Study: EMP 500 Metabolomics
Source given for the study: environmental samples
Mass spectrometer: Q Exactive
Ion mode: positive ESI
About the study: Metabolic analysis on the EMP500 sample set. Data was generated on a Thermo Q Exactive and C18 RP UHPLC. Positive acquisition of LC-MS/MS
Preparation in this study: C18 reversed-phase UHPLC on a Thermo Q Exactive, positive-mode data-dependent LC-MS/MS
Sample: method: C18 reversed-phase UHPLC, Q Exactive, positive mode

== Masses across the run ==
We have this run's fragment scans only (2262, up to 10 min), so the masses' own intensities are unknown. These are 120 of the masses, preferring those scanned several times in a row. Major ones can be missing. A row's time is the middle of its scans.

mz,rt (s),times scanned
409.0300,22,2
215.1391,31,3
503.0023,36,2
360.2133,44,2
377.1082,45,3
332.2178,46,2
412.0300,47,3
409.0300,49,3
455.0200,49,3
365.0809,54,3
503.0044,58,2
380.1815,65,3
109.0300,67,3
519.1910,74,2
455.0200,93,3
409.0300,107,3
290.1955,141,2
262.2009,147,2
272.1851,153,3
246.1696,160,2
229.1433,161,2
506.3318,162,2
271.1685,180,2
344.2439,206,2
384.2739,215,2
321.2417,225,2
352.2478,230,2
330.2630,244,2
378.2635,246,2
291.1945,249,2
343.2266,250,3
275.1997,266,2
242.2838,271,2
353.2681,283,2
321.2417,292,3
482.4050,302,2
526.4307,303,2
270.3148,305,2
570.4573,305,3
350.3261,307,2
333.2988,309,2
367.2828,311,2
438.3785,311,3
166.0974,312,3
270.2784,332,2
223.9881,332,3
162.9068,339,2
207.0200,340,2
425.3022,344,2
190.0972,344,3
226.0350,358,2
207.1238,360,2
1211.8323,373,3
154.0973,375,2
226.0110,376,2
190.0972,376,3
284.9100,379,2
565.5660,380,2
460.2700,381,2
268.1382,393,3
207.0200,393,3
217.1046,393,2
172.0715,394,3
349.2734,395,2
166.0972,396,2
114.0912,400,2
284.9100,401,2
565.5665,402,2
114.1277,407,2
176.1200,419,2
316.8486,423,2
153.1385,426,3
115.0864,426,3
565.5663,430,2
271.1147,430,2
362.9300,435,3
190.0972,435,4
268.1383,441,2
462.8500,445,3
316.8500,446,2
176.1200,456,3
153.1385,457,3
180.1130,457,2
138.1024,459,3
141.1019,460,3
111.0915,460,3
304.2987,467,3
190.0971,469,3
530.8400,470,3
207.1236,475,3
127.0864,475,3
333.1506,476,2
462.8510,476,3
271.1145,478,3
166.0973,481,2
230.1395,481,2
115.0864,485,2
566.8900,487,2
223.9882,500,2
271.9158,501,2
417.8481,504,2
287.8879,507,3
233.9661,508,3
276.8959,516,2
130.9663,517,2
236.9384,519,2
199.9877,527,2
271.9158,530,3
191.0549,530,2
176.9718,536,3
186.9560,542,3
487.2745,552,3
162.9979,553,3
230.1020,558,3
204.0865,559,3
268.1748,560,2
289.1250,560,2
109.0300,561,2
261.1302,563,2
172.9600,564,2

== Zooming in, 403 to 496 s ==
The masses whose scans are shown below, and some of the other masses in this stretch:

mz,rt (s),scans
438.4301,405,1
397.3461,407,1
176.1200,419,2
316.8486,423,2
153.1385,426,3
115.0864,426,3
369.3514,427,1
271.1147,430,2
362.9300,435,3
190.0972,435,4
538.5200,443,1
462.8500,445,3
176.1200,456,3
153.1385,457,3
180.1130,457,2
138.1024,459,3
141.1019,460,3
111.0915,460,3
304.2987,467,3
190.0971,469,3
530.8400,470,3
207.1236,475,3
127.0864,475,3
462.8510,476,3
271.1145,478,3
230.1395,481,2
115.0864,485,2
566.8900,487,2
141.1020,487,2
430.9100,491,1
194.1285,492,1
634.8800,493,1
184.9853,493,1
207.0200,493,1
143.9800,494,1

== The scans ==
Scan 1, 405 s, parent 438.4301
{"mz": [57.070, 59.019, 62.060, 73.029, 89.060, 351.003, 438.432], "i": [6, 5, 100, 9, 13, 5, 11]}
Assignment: Candidate ion formulas, none certain: C28H56NO2+, score 0.89. Assuming C28H56NO2+: fragment formulas: 73.029 C3H5O2+, 62.060 C2H8NO+, 57.070 C4H9+.

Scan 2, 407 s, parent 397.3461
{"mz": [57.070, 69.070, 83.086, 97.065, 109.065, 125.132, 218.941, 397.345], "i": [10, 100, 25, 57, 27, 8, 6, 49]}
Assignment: Ion formula C28H45O+; adduct and structure open. Estimated probability 1.00. Likely class: Steroids and steroid derivatives.
Peaks: 57.070 = C4H9+ | 69.070 = C5H9+ | 83.086 = C6H11+ | 97.065 = C6H9O+ | 109.065 = C7H9O+ | 125.132 = C9H17+ | 397.345 = precursor

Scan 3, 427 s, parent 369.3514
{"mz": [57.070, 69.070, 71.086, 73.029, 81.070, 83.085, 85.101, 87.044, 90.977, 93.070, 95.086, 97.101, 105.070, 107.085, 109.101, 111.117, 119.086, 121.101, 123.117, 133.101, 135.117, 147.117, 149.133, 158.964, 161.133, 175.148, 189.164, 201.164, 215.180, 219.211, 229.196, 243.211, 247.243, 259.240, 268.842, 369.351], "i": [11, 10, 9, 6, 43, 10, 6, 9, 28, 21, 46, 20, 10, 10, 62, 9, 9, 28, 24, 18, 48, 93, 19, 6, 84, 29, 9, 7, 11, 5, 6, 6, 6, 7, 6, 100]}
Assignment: Ion formula C27H45+; adduct and structure open. Estimated probability 1.00. Likely class: Steroids and steroid derivatives.
Peaks: 57.070 = C4H9+ | 69.070 = C5H9+ | 71.086 = C5H11+ | 81.070 = C6H9+ | 83.085 = C6H11+ | 85.101 = C6H13+ | 93.070 = C7H9+ | 95.086 = C7H11+ | 97.101 = C7H13+ | 105.070 = C8H9+ | 107.085 = C8H11+ | 109.101 = C8H13+ | 111.117 = C8H15+ | 119.086 = C9H11+ | 121.101 = C9H13+ | 123.117 = C9H15+ | 133.101 = C10H13+ | 135.117 = C10H15+ | 147.117 = C11H15+ | 149.133 = C11H17+ | 161.133 = C12H17+ | 175.148 = C13H19+ | 189.164 = C14H21+ | 201.164 = C15H21+ | 215.180 = C16H23+ | 219.211 = C16H27+ | 243.211 = C18H27+ | 369.351 = precursor

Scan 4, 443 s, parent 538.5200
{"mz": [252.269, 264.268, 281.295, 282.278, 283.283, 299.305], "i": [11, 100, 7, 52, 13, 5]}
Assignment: [M+H]+ of Cer 18:1;O2/16:0, C34H67NO3 (rule-based lipid annotation).
Peaks: 252.269 = C17H34N+ | 264.268 = C18H34N+ | 282.278 = C18H36NO+

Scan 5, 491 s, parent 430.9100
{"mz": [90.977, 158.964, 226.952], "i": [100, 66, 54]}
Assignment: Likely salt cluster ion. Estimated probability 0.80.

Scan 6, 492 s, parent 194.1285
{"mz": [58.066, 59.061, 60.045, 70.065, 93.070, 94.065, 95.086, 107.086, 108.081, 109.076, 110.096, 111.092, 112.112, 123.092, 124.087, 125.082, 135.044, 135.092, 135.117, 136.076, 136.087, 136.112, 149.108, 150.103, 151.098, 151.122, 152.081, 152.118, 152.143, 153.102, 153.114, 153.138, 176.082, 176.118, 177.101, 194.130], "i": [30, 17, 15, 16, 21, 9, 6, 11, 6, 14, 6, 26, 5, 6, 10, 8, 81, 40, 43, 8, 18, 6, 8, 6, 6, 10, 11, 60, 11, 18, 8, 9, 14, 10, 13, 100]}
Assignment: C10H16N3O+; most likely C10H15N3O as [M+H]+. No structure assigned. Estimated probability 0.85.
Peaks: 58.066 = C3H8N+ | 59.061 = C2H7N2+ | 60.045 = C2H6NO+ | 70.065 = C4H8N+ | 93.070 = C7H9+ | 94.065 = C6H8N+ | 95.086 = C7H11+ (loss of C3H5N3O) | 107.086 = C8H11+ (loss of C2H5N3O) | 108.081 = C7H10N+ (loss of C3H6N2O) | 109.076 = C6H9N2+ (loss of C4H7NO) | 110.096 = C7H12N+ (loss of C3H4N2O) | 111.092 = C6H11N2+ (loss of C4H5NO) | 112.112 = C7H14N+ (loss of C3H2N2O) | 123.092 = C7H11N2+ (loss of C3H5NO) | 124.087 = C6H10N3+ (loss of C4H6O) | 135.092 = C8H11N2+ (loss of C2H5NO) | 136.076 = C8H10NO+ (loss of C2H6N2) | 136.087 = C7H10N3+ (loss of C3H6O) | 136.112 = C9H14N+ (loss of CH2N2O) | 149.108 = C9H13N2+ (loss of CH3NO) | 150.103 = C8H12N3+ (loss of C2H4O) | 151.122 = C9H15N2+ (loss of HNCO) | 152.081 = C7H10N3O+ (loss of C3H6) | 152.118 = C8H14N3+ (loss of C2H2O) | 153.102 = C8H13N2O+ (loss of C2H3N) | 176.118 = C10H14N3+ (loss of H2O) | 194.130 = precursor

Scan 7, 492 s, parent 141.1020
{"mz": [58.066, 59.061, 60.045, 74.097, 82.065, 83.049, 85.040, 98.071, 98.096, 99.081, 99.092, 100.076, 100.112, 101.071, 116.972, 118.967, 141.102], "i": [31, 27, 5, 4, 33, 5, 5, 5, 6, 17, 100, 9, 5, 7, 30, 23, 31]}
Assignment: Tentative composition C7H13N2O+. Estimated probability 0.60.
Peaks: 58.066 = C3H8N+ (loss of C4H5NO) | 59.061 = C2H7N2+ (loss of C5H6O) | 60.045 = C2H6NO+ (loss of C5H7N) | 74.097 = C4H12N+ (loss of C3HNO) | 82.065 = C5H8N+ (loss of C2H5NO) | 83.049 = C5H7O+ (loss of C2H6N2) | 85.040 = C3H5N2O+ (loss of C4H8) | 98.096 = C6H12N+ (loss of HNCO) | 99.092 = C5H11N2+ (loss of C2H2O) | 100.076 = C5H10NO+ (loss of C2H3N) | 101.071 = C4H9N2O+ (loss of C3H4) | 141.102 = precursor

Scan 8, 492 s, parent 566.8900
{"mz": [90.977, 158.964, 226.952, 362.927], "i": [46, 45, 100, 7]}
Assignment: Likely salt cluster ion. Estimated probability 0.80.

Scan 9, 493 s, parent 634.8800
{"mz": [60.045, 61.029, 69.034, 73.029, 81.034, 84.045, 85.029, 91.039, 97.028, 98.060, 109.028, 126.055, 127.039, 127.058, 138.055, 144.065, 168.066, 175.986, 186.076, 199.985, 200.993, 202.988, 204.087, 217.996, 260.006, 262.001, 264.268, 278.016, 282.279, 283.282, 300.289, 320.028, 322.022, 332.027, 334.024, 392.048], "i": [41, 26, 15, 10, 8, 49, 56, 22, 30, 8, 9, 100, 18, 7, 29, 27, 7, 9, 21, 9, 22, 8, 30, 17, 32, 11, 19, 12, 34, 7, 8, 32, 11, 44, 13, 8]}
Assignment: By mass alone: 168.066 C8H10NO3+, 144.065 C6H10NO3+, 138.055 C7H8NO2+, 127.039 C6H7O3+, 126.055 C6H8NO2+, 109.028 C6H5O2+, 98.060 C5H8NO+, 97.028 C5H5O2+, 91.039 C3H7O3+, 85.029 C4H5O2+, 84.045 C4H6NO+, 81.034 C5H5O+, 73.029 C3H5O2+, 69.034 C4H5O+, 61.029 C2H5O2+, 60.045 C2H6NO+. Often a marker: 84.045 (glutamate or glutamine fragment); isomers are possible.

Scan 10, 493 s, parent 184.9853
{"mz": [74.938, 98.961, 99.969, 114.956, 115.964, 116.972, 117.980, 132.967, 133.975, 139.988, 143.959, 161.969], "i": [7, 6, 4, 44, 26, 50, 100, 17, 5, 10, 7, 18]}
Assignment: Likely inorganic or metal-containing ion. Estimated probability 0.80.

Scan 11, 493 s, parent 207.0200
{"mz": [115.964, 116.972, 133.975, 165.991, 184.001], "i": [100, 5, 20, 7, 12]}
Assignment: Likely inorganic or metal-containing ion. This scan alone may not settle the call. Estimated probability 0.75.

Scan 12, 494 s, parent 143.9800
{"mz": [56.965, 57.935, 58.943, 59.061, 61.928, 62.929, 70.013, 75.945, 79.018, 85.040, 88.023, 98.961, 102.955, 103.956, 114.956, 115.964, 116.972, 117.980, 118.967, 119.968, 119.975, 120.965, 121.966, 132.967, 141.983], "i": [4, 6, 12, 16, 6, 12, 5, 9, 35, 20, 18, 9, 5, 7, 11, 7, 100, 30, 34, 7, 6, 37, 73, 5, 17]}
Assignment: Likely inorganic or metal-containing ion. Estimated probability 0.80.

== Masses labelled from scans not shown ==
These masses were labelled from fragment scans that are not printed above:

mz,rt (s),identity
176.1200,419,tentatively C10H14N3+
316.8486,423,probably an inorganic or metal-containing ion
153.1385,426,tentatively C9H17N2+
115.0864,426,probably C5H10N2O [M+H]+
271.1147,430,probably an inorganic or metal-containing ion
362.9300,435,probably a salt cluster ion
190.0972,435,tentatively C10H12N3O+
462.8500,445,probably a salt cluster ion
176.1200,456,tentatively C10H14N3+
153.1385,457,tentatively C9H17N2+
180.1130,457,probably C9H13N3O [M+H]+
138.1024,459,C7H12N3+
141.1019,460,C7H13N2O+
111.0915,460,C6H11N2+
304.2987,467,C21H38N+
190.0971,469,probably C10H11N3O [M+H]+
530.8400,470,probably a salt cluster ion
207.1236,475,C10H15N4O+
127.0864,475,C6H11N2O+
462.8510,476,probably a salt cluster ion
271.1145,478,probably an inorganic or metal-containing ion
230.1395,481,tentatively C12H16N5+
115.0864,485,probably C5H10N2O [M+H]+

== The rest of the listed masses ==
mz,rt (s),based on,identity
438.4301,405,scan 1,unlabelled
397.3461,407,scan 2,C28H45O+
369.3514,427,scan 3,C27H45+
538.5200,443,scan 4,"Cer 18:1;O2/16:0, C34H67NO3 [M+H]+"
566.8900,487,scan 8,probably a salt cluster ion
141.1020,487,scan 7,tentatively C7H13N2O+
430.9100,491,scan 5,probably a salt cluster ion
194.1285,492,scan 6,probably C10H15N3O [M+H]+
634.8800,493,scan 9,unlabelled
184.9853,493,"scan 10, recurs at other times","probably an inorganic or metal-containing ion (perhaps background, or a peak's tail)"
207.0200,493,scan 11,probably an inorganic or metal-containing ion
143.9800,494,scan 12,probably an inorganic or metal-containing ion